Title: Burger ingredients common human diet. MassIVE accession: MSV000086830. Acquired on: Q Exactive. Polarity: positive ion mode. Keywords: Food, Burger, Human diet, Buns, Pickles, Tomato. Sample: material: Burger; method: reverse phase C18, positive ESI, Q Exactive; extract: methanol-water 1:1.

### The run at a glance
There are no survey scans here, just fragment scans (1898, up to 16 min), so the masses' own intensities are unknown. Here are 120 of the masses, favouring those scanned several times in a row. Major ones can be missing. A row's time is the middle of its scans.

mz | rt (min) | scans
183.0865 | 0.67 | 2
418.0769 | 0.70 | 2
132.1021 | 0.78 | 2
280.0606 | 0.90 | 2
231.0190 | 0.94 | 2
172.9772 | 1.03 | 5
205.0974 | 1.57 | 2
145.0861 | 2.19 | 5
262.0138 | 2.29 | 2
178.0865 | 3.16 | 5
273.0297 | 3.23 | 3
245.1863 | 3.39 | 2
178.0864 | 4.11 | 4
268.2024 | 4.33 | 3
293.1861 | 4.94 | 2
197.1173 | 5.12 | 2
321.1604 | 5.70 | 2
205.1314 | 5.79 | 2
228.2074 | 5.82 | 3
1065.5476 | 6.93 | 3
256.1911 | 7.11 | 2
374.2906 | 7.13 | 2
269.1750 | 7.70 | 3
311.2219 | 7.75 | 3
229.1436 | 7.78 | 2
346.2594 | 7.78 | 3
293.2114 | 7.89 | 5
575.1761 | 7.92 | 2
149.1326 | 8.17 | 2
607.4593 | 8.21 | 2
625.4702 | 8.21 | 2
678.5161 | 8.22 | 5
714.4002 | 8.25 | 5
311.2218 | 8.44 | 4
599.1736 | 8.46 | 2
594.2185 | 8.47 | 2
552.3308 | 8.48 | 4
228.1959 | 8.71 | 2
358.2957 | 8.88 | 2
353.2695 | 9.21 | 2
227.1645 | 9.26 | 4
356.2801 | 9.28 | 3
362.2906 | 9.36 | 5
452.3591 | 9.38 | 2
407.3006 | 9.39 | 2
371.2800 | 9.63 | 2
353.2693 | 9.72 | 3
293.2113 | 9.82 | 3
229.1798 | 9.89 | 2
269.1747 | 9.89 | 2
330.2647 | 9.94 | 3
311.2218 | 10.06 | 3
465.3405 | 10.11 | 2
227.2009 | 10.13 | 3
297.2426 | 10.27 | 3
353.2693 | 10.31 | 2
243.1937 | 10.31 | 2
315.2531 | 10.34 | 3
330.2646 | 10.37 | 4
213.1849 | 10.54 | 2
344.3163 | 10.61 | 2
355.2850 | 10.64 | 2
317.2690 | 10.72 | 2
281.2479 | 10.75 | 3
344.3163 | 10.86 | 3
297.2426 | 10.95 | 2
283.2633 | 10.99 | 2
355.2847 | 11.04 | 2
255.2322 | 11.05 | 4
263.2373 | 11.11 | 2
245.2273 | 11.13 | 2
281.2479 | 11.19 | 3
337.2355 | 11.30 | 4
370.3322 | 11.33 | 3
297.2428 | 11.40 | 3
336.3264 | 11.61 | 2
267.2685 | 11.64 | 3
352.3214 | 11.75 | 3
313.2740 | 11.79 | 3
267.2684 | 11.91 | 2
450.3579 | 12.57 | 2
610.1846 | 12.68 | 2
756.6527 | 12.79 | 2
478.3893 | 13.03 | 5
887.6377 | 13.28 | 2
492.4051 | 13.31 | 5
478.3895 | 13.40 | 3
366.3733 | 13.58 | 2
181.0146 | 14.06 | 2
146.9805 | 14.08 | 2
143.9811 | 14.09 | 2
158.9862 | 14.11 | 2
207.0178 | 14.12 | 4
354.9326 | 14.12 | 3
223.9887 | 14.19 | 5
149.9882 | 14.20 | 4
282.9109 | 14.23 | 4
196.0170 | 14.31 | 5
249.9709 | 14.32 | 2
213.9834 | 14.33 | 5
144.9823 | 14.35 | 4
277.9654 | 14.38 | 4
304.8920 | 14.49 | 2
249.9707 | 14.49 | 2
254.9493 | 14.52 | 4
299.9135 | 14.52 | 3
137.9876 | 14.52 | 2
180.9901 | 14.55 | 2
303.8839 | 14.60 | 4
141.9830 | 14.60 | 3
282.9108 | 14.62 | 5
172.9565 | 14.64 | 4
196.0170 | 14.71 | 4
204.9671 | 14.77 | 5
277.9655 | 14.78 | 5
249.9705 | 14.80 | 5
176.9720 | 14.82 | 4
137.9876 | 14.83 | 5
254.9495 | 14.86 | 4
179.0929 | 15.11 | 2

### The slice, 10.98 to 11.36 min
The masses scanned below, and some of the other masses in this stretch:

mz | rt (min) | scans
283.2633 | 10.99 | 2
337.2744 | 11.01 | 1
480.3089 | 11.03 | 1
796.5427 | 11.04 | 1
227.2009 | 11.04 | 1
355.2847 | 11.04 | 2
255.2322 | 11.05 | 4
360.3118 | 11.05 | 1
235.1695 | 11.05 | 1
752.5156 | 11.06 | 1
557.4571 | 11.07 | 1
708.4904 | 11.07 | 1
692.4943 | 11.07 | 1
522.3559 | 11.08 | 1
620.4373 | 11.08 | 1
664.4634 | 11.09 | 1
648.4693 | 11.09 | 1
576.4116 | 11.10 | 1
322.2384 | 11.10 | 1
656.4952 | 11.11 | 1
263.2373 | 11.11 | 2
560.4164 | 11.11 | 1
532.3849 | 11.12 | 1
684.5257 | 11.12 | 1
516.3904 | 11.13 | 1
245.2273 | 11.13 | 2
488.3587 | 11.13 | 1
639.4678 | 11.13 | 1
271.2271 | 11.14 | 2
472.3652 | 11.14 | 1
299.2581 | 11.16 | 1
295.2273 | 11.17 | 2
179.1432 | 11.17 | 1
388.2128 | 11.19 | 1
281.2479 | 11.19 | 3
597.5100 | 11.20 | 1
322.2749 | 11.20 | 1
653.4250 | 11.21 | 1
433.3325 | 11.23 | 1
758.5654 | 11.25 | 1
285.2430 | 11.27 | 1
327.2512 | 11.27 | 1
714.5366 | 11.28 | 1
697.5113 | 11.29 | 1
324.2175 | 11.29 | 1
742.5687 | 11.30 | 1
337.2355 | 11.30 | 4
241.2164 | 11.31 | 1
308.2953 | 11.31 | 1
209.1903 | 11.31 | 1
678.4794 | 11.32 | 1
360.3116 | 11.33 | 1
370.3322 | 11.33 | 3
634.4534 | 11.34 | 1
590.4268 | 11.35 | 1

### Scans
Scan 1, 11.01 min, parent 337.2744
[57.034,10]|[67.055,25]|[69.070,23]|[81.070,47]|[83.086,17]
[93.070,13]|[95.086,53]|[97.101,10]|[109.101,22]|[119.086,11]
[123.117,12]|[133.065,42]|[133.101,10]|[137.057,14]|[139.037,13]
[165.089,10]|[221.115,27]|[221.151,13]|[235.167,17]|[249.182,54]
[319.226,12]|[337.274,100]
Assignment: The ion is C21H37O3+.
Annotated peaks: m/z 337.274 C21H37O3+ precursor; m/z 133.101 C10H13+; m/z 133.065 C9H9O+; m/z 123.117 C9H15+; m/z 119.086 C9H11+; m/z 109.101 C8H13+; m/z 97.101 C7H13+; m/z 95.086 C7H11+; m/z 93.070 C7H9+; m/z 83.086 C6H11+; m/z 81.070 C6H9+; m/z 69.070 C5H9+; m/z 67.055 C5H7+; m/z 57.034 C3H5O+

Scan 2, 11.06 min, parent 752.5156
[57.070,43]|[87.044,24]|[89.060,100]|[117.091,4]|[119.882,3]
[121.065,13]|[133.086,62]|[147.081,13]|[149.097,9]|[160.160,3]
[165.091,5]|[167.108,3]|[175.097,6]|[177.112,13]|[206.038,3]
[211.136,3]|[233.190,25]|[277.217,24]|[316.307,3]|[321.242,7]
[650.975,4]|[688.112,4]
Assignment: [M+NH4]+ of C38H70O13, probably CC(C)(C)CC(C)(C)c1ccc(OCCOCCOCCOCCOCCOCCOCCOCCOCCOCCOCCOCCO)cc1.
Structure candidates for C38H70O13 [M+NH4]+, most likely first: 0.74 CC(C)(C)CC(C)(C)c1ccc(OCCOCCOCCOCCOCCOCCOCCOCCOCCOCCOCCOCCO)cc1; 0.04 CCCCCCCCc1ccc(OCCOCCOCCOCCOCCOCCOCCOCCOCCOCCOCCOCCO)cc1; 0.22 something else
Annotated peaks: m/z 321.242 C20H33O3+; m/z 277.217 C18H29O2+; m/z 233.190 C16H25O+; m/z 177.112 C8H17O4+; m/z 175.097 C8H15O4+; m/z 165.091 C10H13O2+; m/z 149.097 C10H13O+; m/z 147.081 C10H11O+; m/z 133.086 C6H13O3+; m/z 121.065 C8H9O+; m/z 89.060 C4H9O2+; m/z 87.044 C4H7O2+; m/z 57.070 C4H9+

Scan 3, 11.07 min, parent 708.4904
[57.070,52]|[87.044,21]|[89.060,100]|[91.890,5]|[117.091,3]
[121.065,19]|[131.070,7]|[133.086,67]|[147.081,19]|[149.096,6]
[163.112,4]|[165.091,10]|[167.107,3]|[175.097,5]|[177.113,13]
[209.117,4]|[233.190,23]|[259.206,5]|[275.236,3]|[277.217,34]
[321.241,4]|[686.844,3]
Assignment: [M+NH4]+ of C36H66O12, probably Octoxynol-11, CC(C)(C)CC(C)(C)c1ccc(OCCOCCOCCOCCOCCOCCOCCOCCOCCOCCOCCO)cc1.
Structure candidates for C36H66O12 [M+NH4]+, most likely first: 0.75 Octoxynol-11, CC(C)(C)CC(C)(C)c1ccc(OCCOCCOCCOCCOCCOCCOCCOCCOCCOCCOCCO)cc1; 0.03 CCCCCCCCc1ccc(OCCOCCOCCOCCOCCOCCOCCOCCOCCOCCOCCO)cc1; 0.22 something else
Annotated peaks: m/z 277.217 C18H29O2+; m/z 259.206 C18H27O+; m/z 233.190 C16H25O+; m/z 177.113 C8H17O4+; m/z 175.097 C8H15O4+; m/z 165.091 C10H13O2+; m/z 163.112 C11H15O+; m/z 149.096 C10H13O+; m/z 147.081 C10H11O+; m/z 133.086 C6H13O3+; m/z 131.070 C6H11O3+; m/z 121.065 C8H9O+; m/z 89.060 C4H9O2+; m/z 87.044 C4H7O2+; m/z 57.070 C4H9+

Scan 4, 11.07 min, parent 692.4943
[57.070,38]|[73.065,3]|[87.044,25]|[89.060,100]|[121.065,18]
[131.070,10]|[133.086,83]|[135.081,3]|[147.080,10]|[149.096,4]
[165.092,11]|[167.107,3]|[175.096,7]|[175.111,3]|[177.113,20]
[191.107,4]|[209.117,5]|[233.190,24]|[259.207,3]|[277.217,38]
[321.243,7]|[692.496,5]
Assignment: Formula candidates: C36H70NO11+ 0.57. Top candidate: [M+NH4]+ of C36H66O11. Assuming C36H70NO11+: assigned ions: 321.243 C20H33O3+, 277.217 C18H29O2+, 233.190 C16H25O+, 209.117 C12H17O3+, 177.113 C8H17O4+, 175.096 C8H15O4+, 165.092 C10H13O2+, 147.080 C10H11O+, 133.086 C6H13O3+, 131.070 C6H11O3+, 121.065 C8H9O+, 89.060 C4H9O2+, 87.044 C4H7O2+, 57.070 C4H9+.

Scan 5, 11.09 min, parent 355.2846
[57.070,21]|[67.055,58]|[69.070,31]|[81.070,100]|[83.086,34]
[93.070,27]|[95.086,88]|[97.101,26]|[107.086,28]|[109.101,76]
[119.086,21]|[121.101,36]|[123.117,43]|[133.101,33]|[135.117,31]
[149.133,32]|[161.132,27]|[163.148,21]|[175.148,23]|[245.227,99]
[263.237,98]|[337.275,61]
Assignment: Ion C21H39O4+, likely [M+H]+ of C21H38O4; structure open.
Annotated peaks: m/z 337.275 C21H37O3+ loss of H2O; m/z 263.237 C18H31O+ loss of C3H8O3; m/z 245.227 C18H29+; m/z 175.148 C13H19+; m/z 163.148 C12H19+; m/z 161.132 C12H17+; m/z 149.133 C11H17+; m/z 135.117 C10H15+; m/z 133.101 C10H13+; m/z 123.117 C9H15+; m/z 121.101 C9H13+; m/z 119.086 C9H11+; m/z 109.101 C8H13+; m/z 107.086 C8H11+; m/z 97.101 C7H13+; m/z 95.086 C7H11+; m/z 93.070 C7H9+; m/z 83.086 C6H11+; m/z 81.070 C6H9+; m/z 69.070 C5H9+; m/z 67.055 C5H7+; m/z 57.070 C4H9+

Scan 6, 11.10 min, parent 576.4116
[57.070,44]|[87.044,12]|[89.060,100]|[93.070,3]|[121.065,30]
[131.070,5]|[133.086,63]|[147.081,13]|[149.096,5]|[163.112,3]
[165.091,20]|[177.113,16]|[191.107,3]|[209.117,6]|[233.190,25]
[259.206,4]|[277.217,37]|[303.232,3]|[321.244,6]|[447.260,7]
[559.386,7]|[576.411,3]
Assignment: Tentatively Anapoe-X-114, CC(C)(C)CC(C)(C)c1ccc(OCCOCCOCCOCCOCCOCCOCCOCCO)cc1 (C30H54O9, [M+NH4]+).
Structure candidates for C30H54O9 [M+NH4]+, most likely first: 0.54 Anapoe-X-114, CC(C)(C)CC(C)(C)c1ccc(OCCOCCOCCOCCOCCOCCOCCOCCO)cc1; 0.11 CCCCCCCCc1ccc(OCCOCCOCCOCCOCCOCCOCCOCCO)cc1; 0.35 something else
Annotated peaks: m/z 576.411 C30H58NO9+ precursor; m/z 559.386 C30H55O9+ loss of NH3; m/z 447.260 C22H39O9+; m/z 277.217 C18H29O2+; m/z 233.190 C16H25O+; m/z 209.117 C12H17O3+; m/z 177.113 C8H17O4+; m/z 165.091 C10H13O2+; m/z 149.096 C10H13O+; m/z 147.081 C10H11O+; m/z 133.086 C6H13O3+; m/z 131.070 C6H11O3+; m/z 121.065 C8H9O+; m/z 89.060 C4H9O2+; m/z 87.044 C4H7O2+; m/z 57.070 C4H9+

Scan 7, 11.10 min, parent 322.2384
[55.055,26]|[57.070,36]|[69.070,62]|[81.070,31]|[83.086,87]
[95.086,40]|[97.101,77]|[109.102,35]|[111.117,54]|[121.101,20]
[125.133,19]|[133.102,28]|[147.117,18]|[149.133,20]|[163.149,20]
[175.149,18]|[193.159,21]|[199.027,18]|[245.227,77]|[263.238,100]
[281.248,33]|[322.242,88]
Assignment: Formula candidates: C19H32NO3+ 0.90. Top candidate: [M+H]+ of C19H31NO3. Assuming C19H32NO3+: assigned ions: 263.238 C18H31O+, 245.227 C18H29+, 193.159 C13H21O+, 175.149 C13H19+, 163.149 C12H19+, 149.133 C11H17+, 147.117 C11H15+, 133.102 C10H13+, 125.133 C9H17+, 121.101 C9H13+, 111.117 C8H15+, 109.102 C8H13+, 97.101 C7H13+, 95.086 C7H11+, 83.086 C6H11+, 81.070 C6H9+, 69.070 C5H9+, 57.070 C4H9+, 55.055 C4H7+.

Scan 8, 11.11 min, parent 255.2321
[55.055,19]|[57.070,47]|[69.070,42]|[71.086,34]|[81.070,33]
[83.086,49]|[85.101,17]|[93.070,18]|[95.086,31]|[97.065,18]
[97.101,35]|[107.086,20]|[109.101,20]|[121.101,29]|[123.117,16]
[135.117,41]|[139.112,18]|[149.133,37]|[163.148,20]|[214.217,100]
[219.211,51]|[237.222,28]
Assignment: The ion is C16H31O2+. Likely class: Fatty Acyls.
Annotated peaks: m/z 237.222 C16H29O+ loss of H2O; m/z 219.211 C16H27+ loss of 2 H2O; m/z 139.112 C9H15O+; m/z 135.117 C10H15+; m/z 123.117 C9H15+; m/z 121.101 C9H13+; m/z 109.101 C8H13+; m/z 107.086 C8H11+; m/z 97.101 C7H13+; m/z 97.065 C6H9O+; m/z 95.086 C7H11+; m/z 93.070 C7H9+; m/z 85.101 C6H13+; m/z 83.086 C6H11+; m/z 81.070 C6H9+; m/z 71.086 C5H11+; m/z 69.070 C5H9+; m/z 57.070 C4H9+; m/z 55.055 C4H7+

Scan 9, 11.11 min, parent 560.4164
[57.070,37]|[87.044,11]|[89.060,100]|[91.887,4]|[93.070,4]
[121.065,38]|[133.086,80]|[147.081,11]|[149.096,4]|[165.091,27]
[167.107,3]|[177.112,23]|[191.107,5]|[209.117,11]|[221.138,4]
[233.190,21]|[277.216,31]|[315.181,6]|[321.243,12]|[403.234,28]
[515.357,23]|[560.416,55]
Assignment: Tentatively CCOCCOCCOCCOCCOCCOCCOCCOc1ccc(C(C)(C)CC(C)(C)C)cc1 (C30H54O8, [M+NH4]+). Likely class: Benzene and substituted derivatives.
Structure candidates for C30H54O8 [M+NH4]+, most likely first: 0.56 CCOCCOCCOCCOCCOCCOCCOCCOc1ccc(C(C)(C)CC(C)(C)C)cc1; 0.44 something else
Annotated peaks: m/z 560.416 C30H58NO8+ precursor; m/z 515.357 C28H51O8+ loss of C2H7N; m/z 403.234 C20H35O8+; m/z 315.181 C16H27O6+; m/z 277.216 C18H29O2+; m/z 233.190 C16H25O+; m/z 209.117 C12H17O3+; m/z 191.107 C12H15O2+; m/z 165.091 C10H13O2+; m/z 147.081 C10H11O+; m/z 121.065 C8H9O+; m/z 93.070 C7H9+; m/z 87.044 C4H7O2+; m/z 57.070 C4H9+

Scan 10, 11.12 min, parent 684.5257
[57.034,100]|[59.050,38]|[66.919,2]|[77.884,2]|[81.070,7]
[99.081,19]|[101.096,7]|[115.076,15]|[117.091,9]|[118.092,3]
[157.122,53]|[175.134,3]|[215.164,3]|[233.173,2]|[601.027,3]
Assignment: Ion C35H74NO11+, likely [M+NH4]+ of C35H70O11; structure open.
Annotated peaks: m/z 157.122 C9H17O2+; m/z 117.091 C6H13O2+; m/z 115.076 C6H11O2+; m/z 101.096 C6H13O+; m/z 99.081 C6H11O+; m/z 81.070 C6H9+; m/z 59.050 C3H7O+; m/z 57.034 C3H5O+

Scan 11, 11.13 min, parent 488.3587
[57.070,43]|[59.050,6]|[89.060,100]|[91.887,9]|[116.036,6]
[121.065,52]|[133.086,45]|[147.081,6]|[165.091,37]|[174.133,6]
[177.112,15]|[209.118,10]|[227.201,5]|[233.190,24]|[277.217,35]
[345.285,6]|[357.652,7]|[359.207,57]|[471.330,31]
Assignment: [M+NH4]+ of C26H46O7, probably CC(C)(C)CC(C)(C)c1ccc(OCCOCCOCCOCCOCCOCCO)cc1.
Structure candidates for C26H46O7 [M+NH4]+, most likely first: 0.77 CC(C)(C)CC(C)(C)c1ccc(OCCOCCOCCOCCOCCOCCO)cc1; 0.23 something else
Annotated peaks: m/z 359.207 C18H31O7+; m/z 233.190 C16H25O+; m/z 227.201 C14H27O2+; m/z 209.118 C12H17O3+; m/z 165.091 C10H13O2+; m/z 147.081 C10H11O+; m/z 121.065 C8H9O+; m/z 59.050 C3H7O+; m/z 57.070 C4H9+

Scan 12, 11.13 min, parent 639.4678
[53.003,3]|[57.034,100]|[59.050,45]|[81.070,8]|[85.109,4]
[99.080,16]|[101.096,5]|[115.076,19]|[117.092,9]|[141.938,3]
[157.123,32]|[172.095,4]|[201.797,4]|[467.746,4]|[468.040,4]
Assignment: Best ion formula, uncertain: C33H67O11+.
Structure candidates, most likely first: 0.08 PPG (11), CC(O)COC(C)COC(C)COC(C)COC(C)COC(C)COC(C)COC(C)COC(C)COC(C)COC(C)CO as [M+H-H2O]+; 0.06 C=CCOCC(C)OCC(C)OCC(C)OCC(C)OCC(C)OCC(C)OCC(C)OCC(C)OCC(C)OCC(C)O as [M+H]+ (in silico); 0.06 C=CCOC(C)COC(C)COC(C)COC(C)COC(C)COC(C)COC(C)COC(C)COC(C)COC(C)CO as [M+H]+ (in silico); 0.80 something else
Annotated peaks: m/z 157.123 C9H17O2+; m/z 117.092 C6H13O2+; m/z 115.076 C6H11O2+; m/z 101.096 C6H13O+; m/z 99.080 C6H11O+; m/z 81.070 C6H9+; m/z 59.050 C3H7O+; m/z 57.034 C3H5O+

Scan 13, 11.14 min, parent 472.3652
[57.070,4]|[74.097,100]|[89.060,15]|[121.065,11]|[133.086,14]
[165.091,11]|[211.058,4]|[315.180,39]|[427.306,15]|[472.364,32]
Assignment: Best ion formula, uncertain: C26H50NO6+.
Annotated peaks: m/z 472.364 C26H50NO6+ precursor; m/z 427.306 C24H43O6+ loss of C2H7N; m/z 315.180 C16H27O6+; m/z 165.091 C10H13O2+; m/z 121.065 C8H9O+; m/z 57.070 C4H9+

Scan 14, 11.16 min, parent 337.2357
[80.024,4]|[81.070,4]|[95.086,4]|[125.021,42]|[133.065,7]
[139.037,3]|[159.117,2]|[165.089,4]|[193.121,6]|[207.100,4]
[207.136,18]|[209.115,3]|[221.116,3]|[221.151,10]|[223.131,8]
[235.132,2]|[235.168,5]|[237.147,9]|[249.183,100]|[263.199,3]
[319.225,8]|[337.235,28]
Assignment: Best ion formula, uncertain: C18H34NaO4+. A better scan would help confirm this.
Annotated peaks: m/z 337.235 C18H34NaO4+ precursor; m/z 319.225 C18H32NaO3+ loss of H2O; m/z 249.183 C14H26NaO2+ loss of C4H8O2; m/z 237.147 C12H22NaO3+; m/z 235.168 C13H24NaO2+; m/z 223.131 C11H20NaO3+; m/z 221.151 C12H22NaO2+; m/z 207.136 C11H20NaO2+; m/z 207.100 C10H16NaO3+; m/z 193.121 C10H18NaO2+; m/z 165.089 C8H14NaO2+; m/z 133.065 C9H9O+; m/z 125.021 C4H6NaO3+; m/z 81.070 C6H9+

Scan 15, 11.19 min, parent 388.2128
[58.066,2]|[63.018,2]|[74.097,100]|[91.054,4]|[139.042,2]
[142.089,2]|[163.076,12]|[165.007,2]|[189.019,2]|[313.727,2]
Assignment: Best ion formula, uncertain: C22H30NO5+. A better scan would help confirm this.
Annotated peaks: m/z 163.076 C10H11O2+; m/z 74.097 C4H12N+

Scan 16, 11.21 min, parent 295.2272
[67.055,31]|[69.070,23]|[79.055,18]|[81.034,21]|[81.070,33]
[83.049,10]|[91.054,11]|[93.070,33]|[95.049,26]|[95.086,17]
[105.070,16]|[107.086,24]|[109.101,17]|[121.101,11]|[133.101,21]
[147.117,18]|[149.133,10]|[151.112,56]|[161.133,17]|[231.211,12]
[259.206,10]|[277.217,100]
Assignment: Ion C18H31O3+, likely [M+H]+ of C18H30O3; structure open.
Annotated peaks: m/z 277.217 C18H29O2+ loss of H2O; m/z 259.206 C18H27O+ loss of 2 H2O; m/z 231.211 C17H27+ loss of CH2O2 + H2O; m/z 161.133 C12H17+; m/z 151.112 C10H15O+; m/z 149.133 C11H17+; m/z 147.117 C11H15+; m/z 133.101 C10H13+; m/z 121.101 C9H13+; m/z 109.101 C8H13+; m/z 107.086 C8H11+; m/z 105.070 C8H9+; m/z 95.086 C7H11+; m/z 95.049 C6H7O+; m/z 93.070 C7H9+; m/z 91.054 C7H7+; m/z 83.049 C5H7O+; m/z 81.070 C6H9+; m/z 81.034 C5H5O+; m/z 79.055 C6H7+; m/z 69.070 C5H9+; m/z 67.055 C5H7+

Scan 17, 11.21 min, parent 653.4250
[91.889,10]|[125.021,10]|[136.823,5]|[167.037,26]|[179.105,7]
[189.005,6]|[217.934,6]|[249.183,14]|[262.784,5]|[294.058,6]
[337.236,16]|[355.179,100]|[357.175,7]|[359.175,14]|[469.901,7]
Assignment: Best ion formula, uncertain: C34H62NaO10+. This ion alone may not settle the call.

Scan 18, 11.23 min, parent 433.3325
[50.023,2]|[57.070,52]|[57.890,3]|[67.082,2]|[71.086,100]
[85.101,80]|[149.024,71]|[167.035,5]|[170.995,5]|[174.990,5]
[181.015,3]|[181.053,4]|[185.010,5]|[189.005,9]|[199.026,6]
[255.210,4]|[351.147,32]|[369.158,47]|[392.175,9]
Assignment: Ion C27H45O4+, likely [M+H]+ of C27H44O4; structure open. A better scan would help confirm this.
Structure candidates for C27H44O4 [M+H]+, most likely first: 0.23 2-O-decyl 1-O-nonyl benzene-1,2-dicarboxylate, CCCCCCCCCCOC(=O)c1ccccc1C(=O)OCCCCCCCCC; 0.14 CC(C)CCCCCCCOC(=O)c1ccccc1C(=O)OCCCCCCC(C)C; 0.03 1-O-decyl 2-O-(7-methyloctyl) benzene-1,2-dicarboxylate, CCCCCCCCCCOC(=O)c1ccccc1C(=O)OCCCCCCC(C)C; 0.03 2-O-(8-methylnonyl) 1-O-nonyl benzene-1,2-dicarboxylate, CCCCCCCCCOC(=O)c1ccccc1C(=O)OCCCCCCCC(C)C; 0.57 something else
Annotated peaks: m/z 149.024 C8H5O3+; m/z 85.101 C6H13+; m/z 71.086 C5H11+; m/z 57.070 C4H9+

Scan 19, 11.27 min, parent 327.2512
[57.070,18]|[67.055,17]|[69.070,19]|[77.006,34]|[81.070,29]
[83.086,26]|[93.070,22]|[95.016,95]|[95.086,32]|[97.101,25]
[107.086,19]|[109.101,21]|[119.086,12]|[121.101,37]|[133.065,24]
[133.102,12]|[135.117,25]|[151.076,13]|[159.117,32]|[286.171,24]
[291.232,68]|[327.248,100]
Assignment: Low-mass fragments fit 121.101 C9H13+, 119.086 C9H11+, 109.101 C8H13+, 107.086 C8H11+, 97.101 C7H13+, 95.086 C7H11+, 93.070 C7H9+, 83.086 C6H11+, 81.070 C6H9+, 69.070 C5H9+, 67.055 C5H7+, 57.070 C4H9+.

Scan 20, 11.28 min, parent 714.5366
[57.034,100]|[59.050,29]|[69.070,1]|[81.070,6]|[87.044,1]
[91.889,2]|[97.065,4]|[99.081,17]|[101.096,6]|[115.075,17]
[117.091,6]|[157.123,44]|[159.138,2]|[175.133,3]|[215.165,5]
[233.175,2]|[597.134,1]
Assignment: Best ion formula, uncertain: C36H76NO12+.
Structure candidates for C36H72O12 [M+NH4]+, most likely first: 0.14 C=CCOCC(C)OCC(C)OCC(C)OCC(C)OCC(C)OCC(C)OCC(C)OCC(C)OCC(C)OCC(C)OCC(C)O (in silico); 0.86 something else
Annotated peaks: m/z 215.165 C12H23O3+; m/z 157.123 C9H17O2+; m/z 117.091 C6H13O2+; m/z 115.075 C6H11O2+; m/z 101.096 C6H13O+; m/z 99.081 C6H11O+; m/z 81.070 C6H9+; m/z 59.050 C3H7O+; m/z 57.034 C3H5O+

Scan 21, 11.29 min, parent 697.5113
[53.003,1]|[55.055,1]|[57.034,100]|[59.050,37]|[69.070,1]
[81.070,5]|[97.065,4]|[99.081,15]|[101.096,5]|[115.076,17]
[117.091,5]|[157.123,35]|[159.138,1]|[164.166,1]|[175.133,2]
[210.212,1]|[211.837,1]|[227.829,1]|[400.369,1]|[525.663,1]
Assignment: Best ion formula, uncertain: C36H73O12+.
Structure candidates, most likely first: 0.11 PPG (12), CC(O)COC(C)COC(C)COC(C)COC(C)COC(C)COC(C)COC(C)COC(C)COC(C)COC(C)COC(C)CO as [M+H-H2O]+; 0.06 C=CCOCC(C)OCC(C)OCC(C)OCC(C)OCC(C)OCC(C)OCC(C)OCC(C)OCC(C)OCC(C)OCC(C)O as [M+H]+ (in silico); 0.05 C=CCOC(C)COC(C)COC(C)COC(C)COC(C)COC(C)COC(C)COC(C)COC(C)COC(C)COC(C)CO as [M+H]+ (in silico); 0.05 C=CCOCC(C)OCC(C)OCC(C)OCC(C)OCC(C)O as [2M+H]+; 0.73 something else
Annotated peaks: m/z 157.123 C9H17O2+; m/z 117.091 C6H13O2+; m/z 115.076 C6H11O2+; m/z 101.096 C6H13O+; m/z 99.081 C6H11O+; m/z 81.070 C6H9+; m/z 59.050 C3H7O+; m/z 57.034 C3H5O+

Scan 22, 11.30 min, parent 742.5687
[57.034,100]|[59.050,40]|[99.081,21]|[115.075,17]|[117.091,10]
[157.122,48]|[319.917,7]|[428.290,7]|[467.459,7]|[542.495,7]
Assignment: Best ion formula, uncertain: C38H80NO12+.
Structure candidates for C38H76O12 [M+NH4]+, most likely first: 0.14 C=CCOC(C)COC(C)COC(C)COC(C)COC(C)COC(C)COC(C)COC(C)COC(C)COC(C)COC(C)COCC (in silico); 0.86 something else
Annotated peaks: m/z 157.122 C9H17O2+; m/z 117.091 C6H13O2+; m/z 115.075 C6H11O2+; m/z 99.081 C6H11O+; m/z 59.050 C3H7O+; m/z 57.034 C3H5O+

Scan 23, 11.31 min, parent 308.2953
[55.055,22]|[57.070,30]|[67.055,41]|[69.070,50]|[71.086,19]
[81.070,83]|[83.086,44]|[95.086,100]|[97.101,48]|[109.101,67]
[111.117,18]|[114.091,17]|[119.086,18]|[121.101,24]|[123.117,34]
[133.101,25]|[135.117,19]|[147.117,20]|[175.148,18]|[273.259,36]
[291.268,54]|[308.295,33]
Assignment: A weak lead: FA 20:2 amide, C20H37NO, [M+H]+.
Annotated peaks: m/z 308.295 C20H38NO+ precursor; m/z 291.268 C20H35O+ loss of NH3; m/z 273.259 C20H33+ loss of H2O + NH3; m/z 147.117 C11H15+; m/z 135.117 C10H15+; m/z 133.101 C10H13+; m/z 123.117 C9H15+; m/z 121.101 C9H13+; m/z 119.086 C9H11+; m/z 114.091 C6H12NO+; m/z 111.117 C8H15+; m/z 109.101 C8H13+; m/z 97.101 C7H13+; m/z 95.086 C7H11+; m/z 83.086 C6H11+; m/z 81.070 C6H9+; m/z 71.086 C5H11+; m/z 69.070 C5H9+; m/z 67.055 C5H7+; m/z 57.070 C4H9+; m/z 55.055 C4H7+

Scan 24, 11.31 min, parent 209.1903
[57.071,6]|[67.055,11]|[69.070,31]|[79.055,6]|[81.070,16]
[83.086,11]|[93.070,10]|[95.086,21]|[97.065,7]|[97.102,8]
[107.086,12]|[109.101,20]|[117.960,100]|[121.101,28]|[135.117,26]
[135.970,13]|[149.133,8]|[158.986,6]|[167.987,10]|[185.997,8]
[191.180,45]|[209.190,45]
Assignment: The ion is C14H25O+.
Annotated peaks: m/z 209.190 C14H25O+ precursor; m/z 191.180 C14H23+ loss of H2O; m/z 149.133 C11H17+ loss of C3H8O; m/z 135.117 C10H15+ loss of C4H10O; m/z 121.101 C9H13+ loss of C5H12O; m/z 109.101 C8H13+; m/z 107.086 C8H11+; m/z 97.102 C7H13+; m/z 97.065 C6H9O+; m/z 95.086 C7H11+; m/z 93.070 C7H9+; m/z 83.086 C6H11+; m/z 81.070 C6H9+; m/z 79.055 C6H7+; m/z 69.070 C5H9+; m/z 67.055 C5H7+; m/z 57.071 C4H9+

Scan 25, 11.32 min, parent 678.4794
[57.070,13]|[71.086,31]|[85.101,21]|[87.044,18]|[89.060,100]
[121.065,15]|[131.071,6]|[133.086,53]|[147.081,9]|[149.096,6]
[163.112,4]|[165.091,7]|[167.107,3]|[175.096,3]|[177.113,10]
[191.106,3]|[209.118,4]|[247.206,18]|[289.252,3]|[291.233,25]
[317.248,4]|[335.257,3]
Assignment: Ion C35H68NO11+, likely [M+NH4]+ of C35H64O11; structure open.
Structure candidates for C35H64O11 [M+NH4]+, most likely first: 0.29 CCCCCCCCCc1ccc(OCCOCCOCCOCCOCCOCCOCCOCCOCCOCCO)cc1; 0.14 CCCCCCC(C)(C)c1ccc(OCCOCCOCCOCCOCCOCCOCCOCCOCCOCCO)cc1; 0.06 CC(C)C(C)CC(C)(C)c1ccc(OCCOCCOCCOCCOCCOCCOCCOCCOCCOCCO)cc1; 0.03 CC(C)CCCCCCc1ccc(OCCOCCOCCOCCOCCOCCOCCOCCOCCOCCO)cc1; 0.48 something else
Annotated peaks: m/z 291.233 C19H31O2+; m/z 247.206 C17H27O+; m/z 209.118 C12H17O3+; m/z 177.113 C8H17O4+; m/z 165.091 C10H13O2+; m/z 149.096 C10H13O+; m/z 147.081 C10H11O+; m/z 133.086 C6H13O3+; m/z 131.071 C6H11O3+; m/z 121.065 C8H9O+; m/z 89.060 C4H9O2+; m/z 87.044 C4H7O2+; m/z 85.101 C6H13+; m/z 71.086 C5H11+; m/z 57.070 C4H9+

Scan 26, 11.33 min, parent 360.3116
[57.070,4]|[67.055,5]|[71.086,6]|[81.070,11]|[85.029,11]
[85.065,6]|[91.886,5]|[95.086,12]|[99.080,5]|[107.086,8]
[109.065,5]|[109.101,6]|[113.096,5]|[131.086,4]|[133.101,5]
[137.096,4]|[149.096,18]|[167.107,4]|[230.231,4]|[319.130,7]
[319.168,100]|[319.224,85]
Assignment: Low-mass fragments fit 149.096 C10H13O+, 113.096 C7H13O+, 109.101 C8H13+, 109.065 C7H9O+, 107.086 C8H11+, 95.086 C7H11+, 85.065 C5H9O+, 85.029 C4H5O2+, 81.070 C6H9+, 71.086 C5H11+, 67.055 C5H7+.

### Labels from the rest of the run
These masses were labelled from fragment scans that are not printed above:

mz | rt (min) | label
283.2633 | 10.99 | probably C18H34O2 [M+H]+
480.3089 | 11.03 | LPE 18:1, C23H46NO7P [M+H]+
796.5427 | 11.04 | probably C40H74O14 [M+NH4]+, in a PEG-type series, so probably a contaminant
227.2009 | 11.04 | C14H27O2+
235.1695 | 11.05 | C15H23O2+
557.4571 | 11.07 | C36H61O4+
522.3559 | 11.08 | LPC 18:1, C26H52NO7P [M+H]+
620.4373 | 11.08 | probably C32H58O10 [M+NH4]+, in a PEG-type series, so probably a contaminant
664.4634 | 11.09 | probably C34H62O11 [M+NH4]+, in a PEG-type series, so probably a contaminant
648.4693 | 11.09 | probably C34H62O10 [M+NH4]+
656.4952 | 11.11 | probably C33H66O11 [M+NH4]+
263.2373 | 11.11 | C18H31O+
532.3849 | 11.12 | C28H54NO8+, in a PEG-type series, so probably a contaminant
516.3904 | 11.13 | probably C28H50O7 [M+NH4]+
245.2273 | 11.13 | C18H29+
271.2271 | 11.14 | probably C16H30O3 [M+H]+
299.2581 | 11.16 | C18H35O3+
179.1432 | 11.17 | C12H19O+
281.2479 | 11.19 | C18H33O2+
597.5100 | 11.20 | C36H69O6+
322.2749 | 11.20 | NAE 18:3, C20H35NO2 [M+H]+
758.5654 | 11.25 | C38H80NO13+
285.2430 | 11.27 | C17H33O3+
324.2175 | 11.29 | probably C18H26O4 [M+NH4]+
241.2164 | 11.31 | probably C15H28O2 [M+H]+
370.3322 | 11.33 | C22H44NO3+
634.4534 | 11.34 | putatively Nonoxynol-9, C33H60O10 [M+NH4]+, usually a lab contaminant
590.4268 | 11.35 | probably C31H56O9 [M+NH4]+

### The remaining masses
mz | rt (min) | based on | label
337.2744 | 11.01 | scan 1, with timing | probably [M+H-H2O]+ of the molecule that gives 355.2847 (C21H38O4)
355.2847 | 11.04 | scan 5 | probably C21H38O4 [M+H]+
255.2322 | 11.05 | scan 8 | C16H31O2+
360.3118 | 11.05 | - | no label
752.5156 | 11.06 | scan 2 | likely CC(C)(C)CC(C)(C)c1ccc(OCCOCCOCCOCCOCCOCCOCCOCCOCCOCCOCCOCCO)cc1, C38H70O13 [M+NH4]+, usually a lab contaminant
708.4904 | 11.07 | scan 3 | likely Octoxynol-11, C36H66O12 [M+NH4]+, usually a lab contaminant
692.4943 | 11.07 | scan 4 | no label
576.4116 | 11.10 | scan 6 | tentatively Anapoe-X-114, C30H54O9 [M+NH4]+, usually a lab contaminant
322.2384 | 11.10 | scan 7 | no label
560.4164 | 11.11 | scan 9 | tentatively CCOCCOCCOCCOCCOCCOCCOCCOc1ccc(C(C)(C)CC(C)(C)C)cc1, C30H54O8 [M+NH4]+, usually a lab contaminant
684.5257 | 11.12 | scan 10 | probably C35H70O11 [M+NH4]+
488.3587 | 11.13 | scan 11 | likely CC(C)(C)CC(C)(C)c1ccc(OCCOCCOCCOCCOCCOCCO)cc1, C26H46O7 [M+NH4]+, usually a lab contaminant
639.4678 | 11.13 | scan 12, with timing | probably [M+H]+ of the molecule that gives 656.4952 (C33H66O11)
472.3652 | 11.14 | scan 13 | tentatively C26H50NO6+
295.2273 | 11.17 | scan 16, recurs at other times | probably C18H30O3 [M+H]+ (perhaps background, or a peak's tail)
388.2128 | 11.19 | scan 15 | tentatively C22H30NO5+
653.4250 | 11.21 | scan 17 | tentatively C34H62NaO10+
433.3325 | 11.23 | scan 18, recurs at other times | probably C27H44O4 [M+H]+ (perhaps background, or a peak's tail)
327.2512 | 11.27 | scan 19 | no label
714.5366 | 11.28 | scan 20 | tentatively C36H76NO12+
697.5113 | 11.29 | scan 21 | tentatively C36H73O12+
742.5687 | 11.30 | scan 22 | tentatively C38H80NO12+
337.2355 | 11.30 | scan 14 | tentatively C18H34NaO4+
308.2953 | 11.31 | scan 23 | tentatively FA 20:2 amide, C20H37NO [M+H]+
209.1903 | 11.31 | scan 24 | C14H25O+
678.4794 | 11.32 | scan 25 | probably C35H64O11 [M+NH4]+
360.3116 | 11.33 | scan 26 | no label

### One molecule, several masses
- At 11.04 min, 2 masses probably come from one molecule, C21H38O4: 355.2847 [M+H]+ and 337.2744 [M+H-H2O]+.
- At 11.11 min, 2 masses probably come from one molecule, C33H66O11: 656.4952 [M+NH4]+ and 639.4678 [M+H]+.